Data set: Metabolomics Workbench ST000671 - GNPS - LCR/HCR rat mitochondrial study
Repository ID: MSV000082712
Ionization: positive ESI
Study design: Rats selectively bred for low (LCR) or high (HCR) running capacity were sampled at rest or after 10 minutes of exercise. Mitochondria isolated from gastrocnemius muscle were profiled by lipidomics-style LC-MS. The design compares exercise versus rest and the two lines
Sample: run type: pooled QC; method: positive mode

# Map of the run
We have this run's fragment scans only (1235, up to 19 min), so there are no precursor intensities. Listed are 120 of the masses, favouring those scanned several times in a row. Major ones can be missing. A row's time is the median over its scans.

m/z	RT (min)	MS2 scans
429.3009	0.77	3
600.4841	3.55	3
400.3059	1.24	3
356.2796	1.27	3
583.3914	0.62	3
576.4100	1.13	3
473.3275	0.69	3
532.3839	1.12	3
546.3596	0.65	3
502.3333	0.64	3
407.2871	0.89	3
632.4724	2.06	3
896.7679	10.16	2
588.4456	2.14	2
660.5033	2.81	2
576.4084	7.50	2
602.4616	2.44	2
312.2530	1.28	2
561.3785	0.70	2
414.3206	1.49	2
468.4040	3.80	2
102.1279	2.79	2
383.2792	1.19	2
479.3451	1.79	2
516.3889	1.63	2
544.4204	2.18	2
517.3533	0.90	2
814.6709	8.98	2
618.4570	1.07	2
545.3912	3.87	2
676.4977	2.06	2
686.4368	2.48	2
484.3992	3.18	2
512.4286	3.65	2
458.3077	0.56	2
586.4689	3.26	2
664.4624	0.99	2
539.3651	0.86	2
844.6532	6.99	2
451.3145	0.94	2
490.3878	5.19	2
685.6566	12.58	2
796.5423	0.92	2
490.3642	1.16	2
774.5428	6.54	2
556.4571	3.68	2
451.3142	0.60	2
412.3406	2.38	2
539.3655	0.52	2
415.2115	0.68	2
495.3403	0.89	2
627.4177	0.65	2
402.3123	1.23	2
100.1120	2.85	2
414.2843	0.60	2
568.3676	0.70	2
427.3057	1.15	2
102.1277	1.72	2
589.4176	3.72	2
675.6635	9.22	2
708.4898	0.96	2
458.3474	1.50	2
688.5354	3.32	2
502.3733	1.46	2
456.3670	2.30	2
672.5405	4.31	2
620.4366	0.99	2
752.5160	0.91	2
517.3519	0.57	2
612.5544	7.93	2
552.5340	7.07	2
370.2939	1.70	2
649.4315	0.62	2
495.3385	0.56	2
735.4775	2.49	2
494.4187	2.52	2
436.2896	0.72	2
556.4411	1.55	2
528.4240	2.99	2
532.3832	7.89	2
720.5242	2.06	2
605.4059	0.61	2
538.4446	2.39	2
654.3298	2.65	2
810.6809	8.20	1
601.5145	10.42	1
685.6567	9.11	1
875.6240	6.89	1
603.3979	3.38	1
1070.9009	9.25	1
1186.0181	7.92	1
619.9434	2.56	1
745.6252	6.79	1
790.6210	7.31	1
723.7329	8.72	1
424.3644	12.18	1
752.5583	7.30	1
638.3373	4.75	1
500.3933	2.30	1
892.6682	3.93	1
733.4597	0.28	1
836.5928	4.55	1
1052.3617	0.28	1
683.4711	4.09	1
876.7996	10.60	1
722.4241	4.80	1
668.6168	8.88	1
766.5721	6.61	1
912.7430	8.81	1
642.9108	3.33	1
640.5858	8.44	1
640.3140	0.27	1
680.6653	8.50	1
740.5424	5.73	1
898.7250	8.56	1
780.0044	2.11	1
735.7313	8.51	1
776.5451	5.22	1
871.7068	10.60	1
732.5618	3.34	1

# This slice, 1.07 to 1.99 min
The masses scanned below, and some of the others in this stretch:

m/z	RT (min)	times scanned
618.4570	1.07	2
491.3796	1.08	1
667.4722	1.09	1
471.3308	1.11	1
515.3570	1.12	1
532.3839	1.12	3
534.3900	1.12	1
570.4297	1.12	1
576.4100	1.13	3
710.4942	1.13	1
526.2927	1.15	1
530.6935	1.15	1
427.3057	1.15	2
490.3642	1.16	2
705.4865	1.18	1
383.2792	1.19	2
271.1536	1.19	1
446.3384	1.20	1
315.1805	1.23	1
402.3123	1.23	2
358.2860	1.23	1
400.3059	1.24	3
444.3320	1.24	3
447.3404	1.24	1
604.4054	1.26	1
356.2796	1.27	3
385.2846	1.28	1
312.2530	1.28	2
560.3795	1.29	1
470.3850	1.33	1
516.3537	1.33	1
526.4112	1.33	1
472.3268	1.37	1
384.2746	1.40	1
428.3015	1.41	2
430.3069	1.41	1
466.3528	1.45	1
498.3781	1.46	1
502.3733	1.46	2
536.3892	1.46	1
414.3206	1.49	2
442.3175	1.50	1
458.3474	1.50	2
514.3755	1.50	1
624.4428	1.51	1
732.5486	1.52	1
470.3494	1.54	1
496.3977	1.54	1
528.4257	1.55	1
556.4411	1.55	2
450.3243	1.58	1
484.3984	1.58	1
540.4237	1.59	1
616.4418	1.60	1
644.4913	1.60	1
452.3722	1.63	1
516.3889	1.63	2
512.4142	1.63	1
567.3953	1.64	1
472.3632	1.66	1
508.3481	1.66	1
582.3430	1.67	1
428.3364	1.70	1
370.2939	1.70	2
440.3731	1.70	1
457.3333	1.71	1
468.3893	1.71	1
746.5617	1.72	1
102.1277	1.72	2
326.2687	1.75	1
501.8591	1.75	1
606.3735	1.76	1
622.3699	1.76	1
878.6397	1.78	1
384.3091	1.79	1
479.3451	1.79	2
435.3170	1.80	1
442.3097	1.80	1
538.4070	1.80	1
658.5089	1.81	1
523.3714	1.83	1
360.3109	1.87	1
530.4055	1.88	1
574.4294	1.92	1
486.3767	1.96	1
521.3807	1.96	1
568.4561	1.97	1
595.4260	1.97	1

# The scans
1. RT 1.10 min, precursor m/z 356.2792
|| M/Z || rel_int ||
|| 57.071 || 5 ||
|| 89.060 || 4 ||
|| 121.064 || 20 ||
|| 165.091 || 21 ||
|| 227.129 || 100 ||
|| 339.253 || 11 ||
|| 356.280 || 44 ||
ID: The ion is C20H38NO4+. Confidence 1.00. Likely class: Benzene and substituted derivatives.
Peak formulas, by exact mass:
356.280 C20H38NO4+ precursor
339.253 C20H35O4+ (NH3 lost)
227.129 C12H19O4+
165.091 C10H13O2+

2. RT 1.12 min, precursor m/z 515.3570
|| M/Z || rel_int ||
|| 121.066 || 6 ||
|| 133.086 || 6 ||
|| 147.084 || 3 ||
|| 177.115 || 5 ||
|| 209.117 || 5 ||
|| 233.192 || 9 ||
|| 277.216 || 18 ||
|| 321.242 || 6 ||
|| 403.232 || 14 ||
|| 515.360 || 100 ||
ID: [M+H]+ of C28H50O8; best candidate, uncertain: CC(C)(C)CC(C)(C)c1ccc(OCCOCCOCCOCCOCCOCCOCCO)cc1. Confidence 0.63. Likely class: Benzene and substituted derivatives.
Chance of each structure for C28H50O8 [M+H]+:
0.63 CC(C)(C)CC(C)(C)c1ccc(OCCOCCOCCOCCOCCOCCOCCO)cc1
0.03 CCCCCCCCc1ccc(OCCOCCOCCOCCOCCOCCOCCO)cc1
0.34 not listed
Peak formulas, by exact mass:
515.360 C28H51O8+ precursor
403.232 C20H35O8+
321.242 C20H33O3+
277.216 C18H29O2+
209.117 C12H17O3+
121.066 C8H9O+

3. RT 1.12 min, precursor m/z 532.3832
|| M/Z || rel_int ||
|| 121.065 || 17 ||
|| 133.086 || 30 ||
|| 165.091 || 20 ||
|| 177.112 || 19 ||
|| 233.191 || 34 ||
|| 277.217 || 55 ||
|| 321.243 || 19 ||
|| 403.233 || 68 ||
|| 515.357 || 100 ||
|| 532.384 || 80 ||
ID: Appears at about the same time as scan 2, and the two masses fit one molecule, C28H50O8, as [M+H]+ there and [M+NH4]+ here. So this ion is probably C28H54NO8+.
Chance of each structure for C28H50O8 [M+NH4]+:
0.55 CC(C)(C)CC(C)(C)c1ccc(OCCOCCOCCOCCOCCOCCOCCO)cc1
0.03 CCCCCC(C)(C)c1ccc(OCCOCCOCCOCCOCCOCCOCCO)cc1
0.42 not listed
Peak formulas, by exact mass:
532.384 C28H54NO8+ precursor
515.357 C28H51O8+ (NH3 lost)
403.233 C20H35O8+
277.217 C18H29O2+
233.191 C16H25O+
165.091 C10H13O2+
121.065 C8H9O+

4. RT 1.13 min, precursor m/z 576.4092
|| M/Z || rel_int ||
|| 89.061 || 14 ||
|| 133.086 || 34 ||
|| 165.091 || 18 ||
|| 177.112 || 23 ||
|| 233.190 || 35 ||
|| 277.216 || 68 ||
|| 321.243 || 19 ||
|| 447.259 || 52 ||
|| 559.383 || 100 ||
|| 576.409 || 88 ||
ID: C30H58NO9+; most likely C30H54O9 as [M+NH4]+. No structure assigned. Confidence 1.00. Likely class: Benzene and substituted derivatives.
Chance of each structure for C30H54O9 [M+NH4]+:
0.49 Anapoe-X-114, CC(C)(C)CC(C)(C)c1ccc(OCCOCCOCCOCCOCCOCCOCCOCCO)cc1
0.51 not listed
Peak formulas, by exact mass:
576.409 C30H58NO9+ precursor
559.383 C30H55O9+ (NH3 lost)
447.259 C22H39O9+
277.216 C18H29O2+
233.190 C16H25O+
177.112 C8H17O4+
165.091 C10H13O2+
133.086 C6H13O3+

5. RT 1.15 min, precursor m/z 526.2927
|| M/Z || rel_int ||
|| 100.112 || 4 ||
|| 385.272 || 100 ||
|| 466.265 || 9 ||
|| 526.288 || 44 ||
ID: LPE 22:6, C27H44NO7P, [M+H]+; lysophosphatidylethanolamine by its class-specific fragments. The chain is known only by its carbons and double bonds.
Peak formulas, by exact mass:
526.288 C27H45NO7P+ precursor
100.112 C6H14N+

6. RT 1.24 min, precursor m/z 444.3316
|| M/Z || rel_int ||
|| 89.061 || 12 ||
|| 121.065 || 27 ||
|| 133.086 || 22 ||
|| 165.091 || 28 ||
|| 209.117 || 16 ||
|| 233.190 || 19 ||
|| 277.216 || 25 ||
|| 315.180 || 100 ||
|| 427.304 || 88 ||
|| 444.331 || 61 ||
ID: C24H46NO6+; most likely C24H42O6 as [M+NH4]+. No structure assigned. Confidence 0.97. Likely class: Benzene and substituted derivatives.
Chance of each structure for C24H42O6 [M+NH4]+:
0.53 CC(C)(C)CC(C)(C)c1ccc(OCCOCCOCCOCCOCCO)cc1
0.05 CCCCCC(C)(C)c1ccc(OCCOCCOCCOCCOCCO)cc1
0.42 not listed
Peak formulas, by exact mass:
444.331 C24H46NO6+ precursor
427.304 C24H43O6+ (NH3 lost)
315.180 C16H27O6+
233.190 C16H25O+
209.117 C12H17O3+
165.091 C10H13O2+
121.065 C8H9O+

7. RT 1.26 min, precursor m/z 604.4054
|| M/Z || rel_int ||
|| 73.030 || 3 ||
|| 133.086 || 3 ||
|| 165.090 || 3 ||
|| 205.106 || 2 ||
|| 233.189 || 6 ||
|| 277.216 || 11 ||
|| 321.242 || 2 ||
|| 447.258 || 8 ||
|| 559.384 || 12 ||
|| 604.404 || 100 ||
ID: Ion formula probably C31H58NO10+. The call may need more than this one scan. Confidence 0.68.
Chance of each structure for C31H54O10 [M+NH4]+:
0.32 CCCCCCCCCc1ccc(OCCOCCOCCOCCOCCOCCOCCOCC(=O)O)cc1
0.04 CCC(C)CCC(CC)c1ccc(OCCOCCOCCOCCOCCOCCOCCOCC(=O)O)cc1
0.64 not listed
Peak formulas, by exact mass:
604.404 C31H58NO10+ precursor
559.384 C30H55O9+ (CH3NO lost)
447.258 C22H39O9+
321.242 C20H33O3+
277.216 C18H29O2+
233.189 C16H25O+
133.086 C6H13O3+

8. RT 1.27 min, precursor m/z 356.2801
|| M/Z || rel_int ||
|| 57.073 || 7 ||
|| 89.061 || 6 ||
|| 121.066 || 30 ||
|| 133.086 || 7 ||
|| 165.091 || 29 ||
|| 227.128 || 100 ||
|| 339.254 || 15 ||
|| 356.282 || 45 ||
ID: C20H38NO4+; most likely C20H34O4 as [M+NH4]+. No structure assigned. Confidence 0.98. Likely class: Benzene and substituted derivatives.
Chance of each structure for C20H34O4 [M+NH4]+:
0.62 CC(C)(C)CC(C)(C)c1ccc(OCCOCCOCCO)cc1
0.06 CCCCCC(C)(C)c1ccc(OCCOCCOCCO)cc1
0.32 not listed
Peak formulas, by exact mass:
356.282 C20H38NO4+ precursor
339.254 C20H35O4+ (NH3 lost)
227.128 C12H19O4+
165.091 C10H13O2+
121.066 C8H9O+

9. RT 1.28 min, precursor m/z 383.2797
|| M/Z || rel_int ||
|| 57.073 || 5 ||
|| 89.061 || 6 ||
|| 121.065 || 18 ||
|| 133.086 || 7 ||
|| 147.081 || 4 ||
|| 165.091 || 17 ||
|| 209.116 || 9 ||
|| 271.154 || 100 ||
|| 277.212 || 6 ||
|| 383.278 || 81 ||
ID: Likely Triton X-45(n=4), CC(C)(C)CC(C)(C)c1ccc(OCCOCCOCCOCCO)cc1 (C22H38O5, [M+H]+). Confidence 0.75. Likely class: Benzene and substituted derivatives.
Chance of each structure for C22H38O5 [M+H]+:
0.75 Triton X-45(n=4), CC(C)(C)CC(C)(C)c1ccc(OCCOCCOCCOCCO)cc1
0.25 not listed
Peak formulas, by exact mass:
383.278 C22H39O5+ precursor
271.154 C14H23O5+ (*c1ccc(OCCOCCOCCOCCO)cc1)
165.091 C10H13O2+
147.081 C10H11O+
121.065 C8H9O+

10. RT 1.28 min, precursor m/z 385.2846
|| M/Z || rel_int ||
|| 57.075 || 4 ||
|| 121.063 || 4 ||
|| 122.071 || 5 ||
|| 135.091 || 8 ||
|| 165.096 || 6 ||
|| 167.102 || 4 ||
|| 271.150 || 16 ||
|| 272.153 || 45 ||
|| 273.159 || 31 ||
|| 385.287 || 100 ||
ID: Ion formula probably C24H37N2O2+. Confidence 0.70.
Chance of each structure for C24H36N2O2 [M+H]+:
0.16 CCCCCCCCCc1n(CCC)c(C)c[n+]1Cc1ccc(C(=O)[O-])cc1
0.06 4-[(3-butyl-2-nonylimidazol-1-ium-1-yl)methyl]benzoate, CCCCCCCCCc1n(CCCC)cc[n+]1Cc1ccc(C(=O)[O-])cc1
0.78 not listed
Peak formulas, by exact mass:
385.287 C24H37N2O2+ precursor
273.159 C16H21N2O2+
272.153 C16H20N2O2+•

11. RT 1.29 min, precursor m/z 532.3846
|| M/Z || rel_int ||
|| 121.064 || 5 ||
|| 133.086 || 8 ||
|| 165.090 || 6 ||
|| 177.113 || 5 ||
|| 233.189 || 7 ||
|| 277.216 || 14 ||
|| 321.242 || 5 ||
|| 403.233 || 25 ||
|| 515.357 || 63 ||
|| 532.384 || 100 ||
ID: Appears at about the same time as scan 2, and the two masses fit one molecule, C28H50O8, as [M+H]+ there and [M+NH4]+ here. That would make the ion C28H54NO8+.
Chance of each structure for C28H50O8 [M+NH4]+:
0.57 CC(C)(C)CC(C)(C)c1ccc(OCCOCCOCCOCCOCCOCCOCCO)cc1
0.03 CCCCCC(C)(C)c1ccc(OCCOCCOCCOCCOCCOCCOCCO)cc1
0.40 not listed
Peak formulas, by exact mass:
532.384 C28H54NO8+ precursor
515.357 C28H51O8+ (NH3 lost)
403.233 C20H35O8+
277.216 C18H29O2+
233.189 C16H25O+
165.090 C10H13O2+
121.064 C8H9O+

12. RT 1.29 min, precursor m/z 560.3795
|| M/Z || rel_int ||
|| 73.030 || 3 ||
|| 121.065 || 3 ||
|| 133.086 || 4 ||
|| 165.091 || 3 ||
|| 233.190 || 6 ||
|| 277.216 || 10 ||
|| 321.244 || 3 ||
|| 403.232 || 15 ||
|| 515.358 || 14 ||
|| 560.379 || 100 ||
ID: C29H54NO9+; most likely C29H50O9 as [M+NH4]+. No structure assigned. Confidence 0.86.
Chance of each structure for C29H50O9 [M+NH4]+:
0.12 CC(C)(C)CC(C)(C)c1ccc(OCCOCCOCCOCCOCCOCCOCCOC=O)cc1 (in silico)
0.88 not listed
Peak formulas, by exact mass:
560.379 C29H54NO9+ precursor
515.358 C28H51O8+ (CH3NO lost)
403.232 C20H35O8+
321.244 C20H33O3+
277.216 C18H29O2+
233.190 C16H25O+
165.091 C10H13O2+
133.086 C6H13O3+
121.065 C8H9O+

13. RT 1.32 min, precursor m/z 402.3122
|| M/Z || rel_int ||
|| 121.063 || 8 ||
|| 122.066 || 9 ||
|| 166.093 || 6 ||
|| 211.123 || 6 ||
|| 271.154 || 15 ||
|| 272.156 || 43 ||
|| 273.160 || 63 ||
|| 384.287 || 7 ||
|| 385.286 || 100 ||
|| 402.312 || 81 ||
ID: Ion formula probably C24H40N3O2+. Confidence 0.77.
Peak formulas, by exact mass:
402.312 C24H40N3O2+ precursor
385.286 C24H37N2O2+ (NH3 lost)
273.160 C16H21N2O2+
211.123 C14H15N2+

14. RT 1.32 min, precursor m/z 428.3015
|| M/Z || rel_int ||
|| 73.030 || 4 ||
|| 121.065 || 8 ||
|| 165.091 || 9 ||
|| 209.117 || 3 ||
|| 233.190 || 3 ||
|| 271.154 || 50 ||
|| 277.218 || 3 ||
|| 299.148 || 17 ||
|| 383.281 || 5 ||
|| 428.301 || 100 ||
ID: C23H42NO6+; most likely C23H38O6 as [M+NH4]+. No structure assigned. Confidence 0.91. Likely class: Benzene and substituted derivatives.
Chance of each structure for C23H38O6 [M+NH4]+:
0.19 CC(C)(C)CC(C)(C)c1ccc(OCCOCCOCCOCCOC=O)cc1 (in silico)
0.81 not listed
Peak formulas, by exact mass:
428.301 C23H42NO6+ precursor
383.281 C22H39O5+ (CH3NO lost)
299.148 C15H23O6+
277.218 C18H29O2+
271.154 C14H23O5+
233.190 C16H25O+
209.117 C12H17O3+
165.091 C10H13O2+
121.065 C8H9O+

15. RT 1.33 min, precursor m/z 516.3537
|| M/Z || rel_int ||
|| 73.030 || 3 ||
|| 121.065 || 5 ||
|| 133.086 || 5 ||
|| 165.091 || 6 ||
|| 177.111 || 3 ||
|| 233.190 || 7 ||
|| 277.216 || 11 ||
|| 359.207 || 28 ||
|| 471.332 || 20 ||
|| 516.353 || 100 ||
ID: Ion formula probably C27H50NO8+. Confidence 0.69.
Chance of each structure for C27H46O8 [M+NH4]+:
0.17 CC(C)(C)CC(C)(C)c1ccc(OCCOCCOCCOCCOCCOCCOC=O)cc1 (in silico)
0.83 not listed
Peak formulas, by exact mass:
516.353 C27H50NO8+ precursor
471.332 C26H47O7+ (CH3NO lost)
359.207 C18H31O7+
277.216 C18H29O2+
233.190 C16H25O+
165.091 C10H13O2+
121.065 C8H9O+

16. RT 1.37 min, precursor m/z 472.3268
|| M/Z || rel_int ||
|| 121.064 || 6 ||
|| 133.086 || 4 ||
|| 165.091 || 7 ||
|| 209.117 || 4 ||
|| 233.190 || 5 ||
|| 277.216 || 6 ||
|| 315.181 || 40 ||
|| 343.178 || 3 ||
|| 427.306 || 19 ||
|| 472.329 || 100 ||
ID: C25H46NO7+; most likely C25H42O7 as [M+NH4]+. No structure assigned. Confidence 0.90. Likely class: Benzene and substituted derivatives.
Chance of each structure for C25H42O7 [M+NH4]+:
0.19 CC(C)(C)CC(C)(C)c1ccc(OCCOCCOCCOCCOCCOC=O)cc1 (in silico)
0.03 CCCCCCCCOCCOCCOCCOCCOCCOc1ccc(C=O)cc1
0.78 not listed
Peak formulas, by exact mass:
472.329 C25H46NO7+ precursor
427.306 C24H43O6+ (CH3NO lost)
315.181 C16H27O6+
277.216 C18H29O2+
233.190 C16H25O+
209.117 C12H17O3+
165.091 C10H13O2+
121.064 C8H9O+

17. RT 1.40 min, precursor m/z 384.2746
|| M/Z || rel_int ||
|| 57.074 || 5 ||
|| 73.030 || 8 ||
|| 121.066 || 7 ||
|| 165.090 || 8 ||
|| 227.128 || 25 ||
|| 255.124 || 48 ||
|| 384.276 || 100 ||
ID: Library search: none. Ranked ion formulas (unconfirmed): C21H38NO5+ 0.53. If C21H38NO5+: fragment formulas: 255.124 C13H19O5+, 227.128 C12H19O4+.

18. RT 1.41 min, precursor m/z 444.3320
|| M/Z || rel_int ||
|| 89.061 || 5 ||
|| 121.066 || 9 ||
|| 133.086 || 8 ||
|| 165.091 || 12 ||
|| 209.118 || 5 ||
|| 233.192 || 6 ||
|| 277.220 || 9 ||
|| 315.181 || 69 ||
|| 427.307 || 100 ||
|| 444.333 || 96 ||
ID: C24H46NO6+; most likely C24H42O6 as [M+NH4]+. No structure assigned. Confidence 0.98. Likely class: Benzene and substituted derivatives.
Chance of each structure for C24H42O6 [M+NH4]+:
0.54 CC(C)(C)CC(C)(C)c1ccc(OCCOCCOCCOCCOCCO)cc1
0.05 CCCCCC(C)(C)c1ccc(OCCOCCOCCOCCOCCO)cc1
0.41 not listed
Peak formulas, by exact mass:
444.333 C24H46NO6+ precursor
427.307 C24H43O6+ (NH3 lost)
315.181 C16H27O6+
209.118 C12H17O3+
165.091 C10H13O2+
121.066 C8H9O+

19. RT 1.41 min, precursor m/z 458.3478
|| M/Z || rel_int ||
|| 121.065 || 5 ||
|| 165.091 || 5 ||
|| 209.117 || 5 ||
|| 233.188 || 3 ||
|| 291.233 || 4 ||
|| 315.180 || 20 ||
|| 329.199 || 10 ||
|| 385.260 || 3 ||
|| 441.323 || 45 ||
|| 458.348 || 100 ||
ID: [M+NH4]+ of C25H44O6; best candidate, uncertain: COCCOCCOCCOCCOCCOc1ccc(C(C)(C)CC(C)(C)C)cc1. Confidence 0.56. Likely class: Benzene and substituted derivatives.
Chance of each structure for C25H44O6 [M+NH4]+:
0.56 COCCOCCOCCOCCOCCOc1ccc(C(C)(C)CC(C)(C)C)cc1
0.04 CCCCCCC(C)(C)c1ccc(OCCOCCOCCOCCOCCO)cc1
0.03 CCC(C)(C)CC(C)(C)c1ccc(OCCOCCOCCOCCOCCO)cc1 (in silico)
0.37 not listed
Peak formulas, by exact mass:
458.348 C25H48NO6+ precursor
441.323 C25H45O6+ (NH3 lost)
385.260 C21H37O6+ (C4H11N lost)
315.180 C16H27O6+
209.117 C12H17O3+
165.091 C10H13O2+
121.065 C8H9O+

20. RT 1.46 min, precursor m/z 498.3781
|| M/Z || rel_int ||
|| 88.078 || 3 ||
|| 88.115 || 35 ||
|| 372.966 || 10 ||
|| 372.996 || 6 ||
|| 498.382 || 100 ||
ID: Ion formula probably C28H52NO6+. This ion alone may not settle the call.

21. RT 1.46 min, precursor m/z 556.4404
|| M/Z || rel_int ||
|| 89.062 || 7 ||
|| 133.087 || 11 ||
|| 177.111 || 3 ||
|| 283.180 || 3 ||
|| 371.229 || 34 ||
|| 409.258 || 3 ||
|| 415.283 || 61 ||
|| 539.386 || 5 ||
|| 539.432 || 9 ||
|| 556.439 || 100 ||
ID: The ion is C28H62NO9+. This scan alone may not settle the call.

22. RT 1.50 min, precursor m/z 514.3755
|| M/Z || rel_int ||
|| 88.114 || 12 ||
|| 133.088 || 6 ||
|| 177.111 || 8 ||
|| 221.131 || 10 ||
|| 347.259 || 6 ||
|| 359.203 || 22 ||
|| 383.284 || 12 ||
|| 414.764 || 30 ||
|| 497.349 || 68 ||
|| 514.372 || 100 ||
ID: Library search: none. No confident formula. Neutral losses: NH3 to 497.349.

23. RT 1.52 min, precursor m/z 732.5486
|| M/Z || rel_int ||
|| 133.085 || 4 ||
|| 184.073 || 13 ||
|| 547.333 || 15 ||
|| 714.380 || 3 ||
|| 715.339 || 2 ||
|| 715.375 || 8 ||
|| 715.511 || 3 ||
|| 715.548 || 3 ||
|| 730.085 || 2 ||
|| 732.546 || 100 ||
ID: Fragments are those of a phosphatidylcholine. Mass fits PC 32:1, C40H78NO8P, as [M+H]+.
Peak formulas, by exact mass:
732.546 C40H79NO8P+ precursor
184.073 C5H15NO4P+

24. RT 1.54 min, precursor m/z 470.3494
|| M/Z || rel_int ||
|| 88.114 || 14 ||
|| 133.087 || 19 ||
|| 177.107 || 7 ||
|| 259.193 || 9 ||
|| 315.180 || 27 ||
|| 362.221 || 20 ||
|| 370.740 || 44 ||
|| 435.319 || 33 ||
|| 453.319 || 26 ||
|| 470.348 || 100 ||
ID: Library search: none. No confident formula. Low-mass fragments fit 133.087 C6H13O3+. Often a marker: 133.087 (polyethylene glycol unit); isomers are possible.

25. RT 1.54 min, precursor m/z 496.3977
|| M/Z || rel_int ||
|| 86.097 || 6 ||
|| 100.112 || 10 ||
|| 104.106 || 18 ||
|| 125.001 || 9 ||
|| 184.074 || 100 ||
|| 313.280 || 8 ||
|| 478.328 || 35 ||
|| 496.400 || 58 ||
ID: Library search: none. No confident formula. Low-mass fragments fit 104.106 C5H14NO+, 100.112 C6H14N+, 86.097 C5H12N+. Often a marker: 104.106 (choline); isomers are possible.

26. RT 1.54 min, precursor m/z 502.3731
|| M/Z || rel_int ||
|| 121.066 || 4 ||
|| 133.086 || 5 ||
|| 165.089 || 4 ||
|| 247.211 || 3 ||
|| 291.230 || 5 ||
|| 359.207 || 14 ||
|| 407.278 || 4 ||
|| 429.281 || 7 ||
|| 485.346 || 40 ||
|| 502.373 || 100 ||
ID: C27H52NO7+; most likely C27H48O7 as [M+NH4]+. No structure assigned. Confidence 0.87. Likely class: Benzene and substituted derivatives.
Chance of each structure for C27H48O7 [M+NH4]+:
0.13 CCCCCCC(C)(C)c1ccc(OCCOCCOCCOCCOCCOCCO)cc1
0.12 CCCCCCCCCc1ccc(OCCOCCOCCOCCOCCOCCO)cc1
0.75 not listed
Peak formulas, by exact mass:
502.373 C27H52NO7+ precursor
485.346 C27H49O7+ (NH3 lost)
407.278 C24H39O5+
359.207 C18H31O7+
121.066 C8H9O+

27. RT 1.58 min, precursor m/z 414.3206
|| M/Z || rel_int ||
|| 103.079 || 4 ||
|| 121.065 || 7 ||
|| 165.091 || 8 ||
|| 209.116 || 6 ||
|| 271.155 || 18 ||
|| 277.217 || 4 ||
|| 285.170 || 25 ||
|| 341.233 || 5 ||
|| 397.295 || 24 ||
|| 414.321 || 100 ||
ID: The ion is C23H44NO5+. Confidence 0.95. Likely class: Benzene and substituted derivatives.
Peak formulas, by exact mass:
414.321 C23H44NO5+ precursor
397.295 C23H41O5+ (NH3 lost)
341.233 C19H33O5+ (C4H11N lost)
285.170 C15H25O5+
271.155 C14H23O5+
165.091 C10H13O2+
121.065 C8H9O+

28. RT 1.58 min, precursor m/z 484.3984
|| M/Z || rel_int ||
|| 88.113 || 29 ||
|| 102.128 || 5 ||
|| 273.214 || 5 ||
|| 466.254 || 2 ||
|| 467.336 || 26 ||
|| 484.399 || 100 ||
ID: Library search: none. No confident formula. Low-mass fragments fit 102.128 C6H16N+, 88.113 C5H14N+.

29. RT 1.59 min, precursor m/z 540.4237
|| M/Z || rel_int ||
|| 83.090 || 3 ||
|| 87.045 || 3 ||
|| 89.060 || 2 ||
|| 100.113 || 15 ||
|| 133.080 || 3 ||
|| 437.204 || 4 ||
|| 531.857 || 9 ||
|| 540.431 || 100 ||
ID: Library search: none. No confident formula. Low-mass fragments fit 89.060 C4H9O2+, 87.045 C4H7O2+.

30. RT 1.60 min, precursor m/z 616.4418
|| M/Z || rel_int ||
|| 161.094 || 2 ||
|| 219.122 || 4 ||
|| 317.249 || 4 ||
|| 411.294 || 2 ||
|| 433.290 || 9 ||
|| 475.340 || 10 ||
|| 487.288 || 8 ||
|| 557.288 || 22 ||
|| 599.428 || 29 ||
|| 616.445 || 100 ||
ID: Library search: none. No confident formula.

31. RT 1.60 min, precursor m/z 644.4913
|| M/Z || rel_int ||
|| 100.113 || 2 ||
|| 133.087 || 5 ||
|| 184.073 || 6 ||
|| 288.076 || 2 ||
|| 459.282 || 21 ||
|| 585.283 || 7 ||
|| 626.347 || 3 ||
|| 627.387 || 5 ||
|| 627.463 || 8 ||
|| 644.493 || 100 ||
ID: The ion is C32H70NO11+. This scan alone may not settle the call.

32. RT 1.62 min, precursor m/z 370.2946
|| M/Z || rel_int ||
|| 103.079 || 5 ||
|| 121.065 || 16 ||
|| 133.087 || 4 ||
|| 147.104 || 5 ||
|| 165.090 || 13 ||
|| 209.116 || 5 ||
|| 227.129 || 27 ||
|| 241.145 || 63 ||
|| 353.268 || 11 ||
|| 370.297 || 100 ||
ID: C21H40NO4+; most likely C21H36O4 as [M+NH4]+. No structure assigned. This scan alone may not settle the call. Confidence 0.85.
Chance of each structure for C21H36O4 [M+NH4]+:
0.25 CCCCCCC(C)(C)c1ccc(OCCOCCOCCO)cc1
0.03 COCCOCCOCCOc1ccc(C(C)(C)CC(C)(C)C)cc1
0.72 not listed
Peak formulas, by exact mass:
370.297 C21H40NO4+ precursor
353.268 C21H37O4+ (NH3 lost)
241.145 C13H21O4+
165.090 C10H13O2+
121.065 C8H9O+

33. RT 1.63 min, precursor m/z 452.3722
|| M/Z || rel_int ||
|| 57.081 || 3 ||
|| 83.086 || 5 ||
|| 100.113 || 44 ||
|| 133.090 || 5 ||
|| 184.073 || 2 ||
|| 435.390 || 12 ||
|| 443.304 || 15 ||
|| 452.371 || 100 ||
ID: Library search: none. No confident formula. Low-mass fragments fit 100.113 C6H14N+, 83.086 C6H11+.

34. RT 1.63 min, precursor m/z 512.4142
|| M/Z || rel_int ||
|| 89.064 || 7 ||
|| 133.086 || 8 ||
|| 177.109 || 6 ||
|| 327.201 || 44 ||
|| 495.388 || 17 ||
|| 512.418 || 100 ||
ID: C26H58NO8+; most likely C26H54O8 as [M+NH4]+. No structure assigned. Confidence 0.97. Likely class: Organooxygen compounds.
Chance of each structure for C26H54O8 [M+NH4]+:
0.17 Dodecylheptaglycol, CCCCCCCCCCCCOCCOCCOCCOCCOCCOCCOCCO
0.07 CCCCCCCCCCC(C)OCCOCCOCCOCCOCCOCCOCCO (in silico)
0.06 CCCCCCCC(CCCC)OCCOCCOCCOCCOCCOCCOCCO
0.70 not listed
Peak formulas, by exact mass:
512.418 C26H58NO8+ precursor
495.388 C26H55O8+ (NH3 lost)
327.201 C14H31O8+
133.086 C6H13O3+

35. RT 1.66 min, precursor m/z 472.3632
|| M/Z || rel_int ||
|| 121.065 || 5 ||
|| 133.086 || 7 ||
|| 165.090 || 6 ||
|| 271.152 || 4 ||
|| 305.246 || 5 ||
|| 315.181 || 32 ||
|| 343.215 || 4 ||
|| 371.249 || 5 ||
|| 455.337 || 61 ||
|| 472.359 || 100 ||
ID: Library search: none. No confident formula. Neutral losses: NH3 to 455.337. Low-mass fragments fit 121.065 C8H9O+.

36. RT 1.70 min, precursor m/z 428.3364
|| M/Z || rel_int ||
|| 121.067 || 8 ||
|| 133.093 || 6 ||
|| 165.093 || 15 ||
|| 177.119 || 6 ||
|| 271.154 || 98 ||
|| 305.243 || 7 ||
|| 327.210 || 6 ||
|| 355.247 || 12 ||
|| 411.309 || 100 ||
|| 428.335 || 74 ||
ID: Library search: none. Ranked ion formulas (unconfirmed): C24H46NO5+ 0.94. Top candidate: [M+NH4]+ of C24H42O5. If C24H46NO5+: assigned ions: 411.309 C24H43O5+, 355.247 C20H35O5+, 271.154 C14H23O5+.

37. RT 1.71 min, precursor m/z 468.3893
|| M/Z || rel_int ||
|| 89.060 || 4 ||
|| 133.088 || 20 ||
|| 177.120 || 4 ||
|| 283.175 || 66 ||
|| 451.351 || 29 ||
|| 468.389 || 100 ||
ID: The ion is C24H54NO7+. Confidence 0.97.
Peak formulas, by exact mass:
468.389 C24H54NO7+ precursor
283.175 C12H27O7+

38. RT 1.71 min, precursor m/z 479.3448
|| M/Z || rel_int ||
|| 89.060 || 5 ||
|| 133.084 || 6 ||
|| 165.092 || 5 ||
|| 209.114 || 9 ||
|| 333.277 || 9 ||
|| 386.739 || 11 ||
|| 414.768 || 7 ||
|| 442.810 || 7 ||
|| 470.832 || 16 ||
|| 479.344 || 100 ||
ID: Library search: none. No confident formula. Low-mass fragments fit 89.060 C4H9O2+. Often a marker: 89.060 (polyethylene glycol unit); isomers are possible.

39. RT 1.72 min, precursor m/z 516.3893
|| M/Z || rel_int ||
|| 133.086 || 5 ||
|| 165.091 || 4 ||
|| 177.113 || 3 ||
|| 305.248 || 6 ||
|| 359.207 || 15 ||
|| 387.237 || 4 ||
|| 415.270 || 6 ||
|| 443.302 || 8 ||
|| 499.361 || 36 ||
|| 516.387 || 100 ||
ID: C28H54NO7+; most likely C28H50O7 as [M+NH4]+. No structure assigned. Confidence 0.93.
Chance of each structure for C28H50O7 [M+NH4]+:
0.08 CCCCCCCCCCc1ccc(OCCOCCOCCOCCOCCOCCO)cc1
0.03 CCCCCCCC(C)(C)c1ccc(OCCOCCOCCOCCOCCOCCO)cc1 (in silico)
0.89 not listed
Peak formulas, by exact mass:
516.387 C28H54NO7+ precursor
499.361 C28H51O7+ (NH3 lost)
443.302 C24H43O7+ (C4H11N lost)
415.270 C22H39O7+
387.237 C20H35O7+
359.207 C18H31O7+
165.091 C10H13O2+

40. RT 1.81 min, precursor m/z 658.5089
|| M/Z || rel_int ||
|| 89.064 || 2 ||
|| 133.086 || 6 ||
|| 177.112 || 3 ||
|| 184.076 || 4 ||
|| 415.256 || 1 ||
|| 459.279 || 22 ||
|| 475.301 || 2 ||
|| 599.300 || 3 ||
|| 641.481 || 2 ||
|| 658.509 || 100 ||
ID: Ion formula probably C33H72NO11+. Confidence 0.71.
Chance of each structure for C33H68O11 [M+NH4]+:
0.28 CCCCCCCCCCCC(C)OCCOCCOCCOCCOCCOCCOCCOCCOCCOCCO
0.10 C13-Alcohol-10-ethoxylate, CCCCCCCCCCCCCOCCOCCOCCOCCOCCOCCOCCOCCOCCOCCO
0.62 not listed
Peak formulas, by exact mass:
658.509 C33H72NO11+ precursor
641.481 C33H69O11+ (NH3 lost)
459.279 C20H43O11+
415.256 C18H39O10+
184.076 C12H10NO+
177.112 C8H17O4+
133.086 C6H13O3+

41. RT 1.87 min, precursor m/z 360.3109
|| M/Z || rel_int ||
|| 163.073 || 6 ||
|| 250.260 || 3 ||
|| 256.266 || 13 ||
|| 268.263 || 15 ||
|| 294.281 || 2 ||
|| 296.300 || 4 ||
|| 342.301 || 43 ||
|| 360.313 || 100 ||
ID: The ion is C20H42NO4+. Confidence 0.98.
Chance of each structure for C20H41NO4 [M+H]+:
0.16 2-(hydroxymethyl)-1-tetradecylpiperidine-3,4,5-triol, CCCCCCCCCCCCCCN1CC(O)C(O)C(O)C1CO
0.04 CCCCCCCCCCCCCCC(O)C1NC(CO)C(O)C1O
0.80 not listed
Peak formulas, by exact mass:
360.313 C20H42NO4+ precursor
342.301 C20H40NO3+ (H2O lost)
268.263 C17H34NO+ (C3H8O3 lost)

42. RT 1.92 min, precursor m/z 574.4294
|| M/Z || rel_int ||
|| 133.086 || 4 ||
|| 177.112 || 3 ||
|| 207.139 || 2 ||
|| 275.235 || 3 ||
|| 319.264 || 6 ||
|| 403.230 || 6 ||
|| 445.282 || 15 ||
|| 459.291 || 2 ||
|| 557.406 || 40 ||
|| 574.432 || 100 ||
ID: C31H60NO8+; most likely C31H56O8 as [M+NH4]+. No structure assigned. Confidence 0.99.
Peak formulas, by exact mass:
574.432 C31H60NO8+ precursor
557.406 C31H57O8+ (NH3 lost)
445.282 C23H41O8+
207.139 C13H19O2+

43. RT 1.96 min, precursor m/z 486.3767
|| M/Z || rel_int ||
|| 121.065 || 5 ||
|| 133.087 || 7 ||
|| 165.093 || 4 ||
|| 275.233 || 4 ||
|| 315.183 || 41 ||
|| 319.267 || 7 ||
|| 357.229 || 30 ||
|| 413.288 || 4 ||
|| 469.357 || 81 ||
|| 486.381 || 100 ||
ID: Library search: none. No confident formula. Low-mass fragments fit 133.087 C6H13O3+, 121.065 C8H9O+.

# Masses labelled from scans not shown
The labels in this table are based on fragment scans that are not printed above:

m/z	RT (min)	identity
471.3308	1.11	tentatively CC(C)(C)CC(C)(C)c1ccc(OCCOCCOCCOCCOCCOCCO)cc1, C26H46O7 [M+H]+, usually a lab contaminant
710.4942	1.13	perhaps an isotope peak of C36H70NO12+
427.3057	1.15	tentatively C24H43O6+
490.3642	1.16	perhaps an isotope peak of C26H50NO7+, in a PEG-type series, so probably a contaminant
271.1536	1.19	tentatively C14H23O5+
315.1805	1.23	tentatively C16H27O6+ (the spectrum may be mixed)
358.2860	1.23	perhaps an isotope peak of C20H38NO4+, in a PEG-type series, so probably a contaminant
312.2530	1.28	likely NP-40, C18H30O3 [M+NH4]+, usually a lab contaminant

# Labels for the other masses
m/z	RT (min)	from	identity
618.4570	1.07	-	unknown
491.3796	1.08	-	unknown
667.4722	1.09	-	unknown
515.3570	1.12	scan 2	tentatively CC(C)(C)CC(C)(C)c1ccc(OCCOCCOCCOCCOCCOCCOCCO)cc1, C28H50O8 [M+H]+, usually a lab contaminant
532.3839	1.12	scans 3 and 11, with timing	probably [M+NH4]+ of the molecule that gives 515.3570 (C28H50O8), usually a lab contaminant
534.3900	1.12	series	likely an ethoxylated polymer, one of a series with steps of C2H4O
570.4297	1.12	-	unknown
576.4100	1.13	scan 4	probably C30H54O9 [M+NH4]+, in a PEG-type series, so probably a contaminant
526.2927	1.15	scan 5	LPE 22:6, C27H44NO7P [M+H]+
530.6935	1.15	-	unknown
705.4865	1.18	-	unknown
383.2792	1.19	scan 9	likely Triton X-45(n=4), C22H38O5 [M+H]+, usually a lab contaminant
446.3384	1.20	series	likely an ethoxylated polymer, one of a series with steps of C2H4O
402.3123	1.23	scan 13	tentatively C24H40N3O2+
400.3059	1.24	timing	probably [M+NH4]+ of the molecule that gives 383.2792 (likely Triton X-45(n=4)), usually a lab contaminant
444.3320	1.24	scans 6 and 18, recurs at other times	probably C24H42O6 [M+NH4]+ (perhaps background, or a peak's tail)
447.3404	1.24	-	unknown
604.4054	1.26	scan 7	tentatively C31H58NO10+
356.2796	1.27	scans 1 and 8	probably C20H34O4 [M+NH4]+
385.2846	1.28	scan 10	tentatively C24H37N2O2+
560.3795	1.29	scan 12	probably C29H50O9 [M+NH4]+
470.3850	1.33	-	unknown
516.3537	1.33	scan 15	tentatively C27H50NO8+
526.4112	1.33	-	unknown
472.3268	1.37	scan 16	probably C25H42O7 [M+NH4]+
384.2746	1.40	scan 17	unknown
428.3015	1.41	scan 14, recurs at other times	probably C23H38O6 [M+NH4]+ (perhaps background, or a peak's tail)
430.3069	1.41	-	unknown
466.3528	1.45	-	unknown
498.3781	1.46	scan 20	tentatively C28H52NO6+
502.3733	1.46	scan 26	probably C27H48O7 [M+NH4]+, in a PEG-type series, so probably a contaminant
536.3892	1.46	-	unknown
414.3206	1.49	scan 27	C23H44NO5+, in a PEG-type series, so probably a contaminant
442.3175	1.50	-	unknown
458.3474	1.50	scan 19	tentatively COCCOCCOCCOCCOCCOc1ccc(C(C)(C)CC(C)(C)C)cc1, C25H44O6 [M+NH4]+, usually a lab contaminant
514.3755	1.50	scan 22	unknown
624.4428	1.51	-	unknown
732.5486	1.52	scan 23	PC 32:1, C40H78NO8P [M+H]+
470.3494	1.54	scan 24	unknown
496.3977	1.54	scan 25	unknown
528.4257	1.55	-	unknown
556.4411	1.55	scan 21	probably C28H62NO9+
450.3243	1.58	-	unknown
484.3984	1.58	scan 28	unknown
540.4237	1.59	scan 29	unknown
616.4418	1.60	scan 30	unknown
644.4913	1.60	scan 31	probably C32H70NO11+
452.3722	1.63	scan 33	unknown
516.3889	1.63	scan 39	probably C28H50O7 [M+NH4]+
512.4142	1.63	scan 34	probably C26H54O8 [M+NH4]+
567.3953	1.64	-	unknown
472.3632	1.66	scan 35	unknown
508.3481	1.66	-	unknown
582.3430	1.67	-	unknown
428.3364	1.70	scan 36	unknown
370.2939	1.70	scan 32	probably C21H36O4 [M+NH4]+, in a PEG-type series, so probably a contaminant
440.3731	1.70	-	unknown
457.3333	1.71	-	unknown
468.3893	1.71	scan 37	C24H54NO7+
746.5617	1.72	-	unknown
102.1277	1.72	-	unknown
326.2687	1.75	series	likely an ethoxylated polymer, one of a series with steps of C2H4O
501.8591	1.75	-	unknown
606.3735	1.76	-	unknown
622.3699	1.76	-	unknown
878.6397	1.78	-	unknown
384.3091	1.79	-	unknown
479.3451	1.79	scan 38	unknown
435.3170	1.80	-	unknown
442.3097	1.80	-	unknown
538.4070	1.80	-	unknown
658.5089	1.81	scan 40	tentatively C33H72NO11+
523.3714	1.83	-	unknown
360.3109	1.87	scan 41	C20H42NO4+
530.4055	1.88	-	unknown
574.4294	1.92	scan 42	probably C31H56O8 [M+NH4]+
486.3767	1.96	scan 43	unknown
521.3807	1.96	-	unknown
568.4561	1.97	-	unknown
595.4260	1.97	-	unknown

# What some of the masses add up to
- At 1.12 min, 2 masses probably come from one molecule, tentatively CC(C)(C)CC(C)(C)c1ccc(OCCOCCOCCOCCOCCOCCOCCO)cc1 (C28H50O8), usually a lab contaminant: 515.3570 [M+H]+ and 532.3839 [M+NH4]+.
- At 1.19 min, 2 masses probably come from one molecule, likely Triton X-45(n=4) (C22H38O5), usually a lab contaminant: 383.2792 [M+H]+ and 400.3059 [M+NH4]+.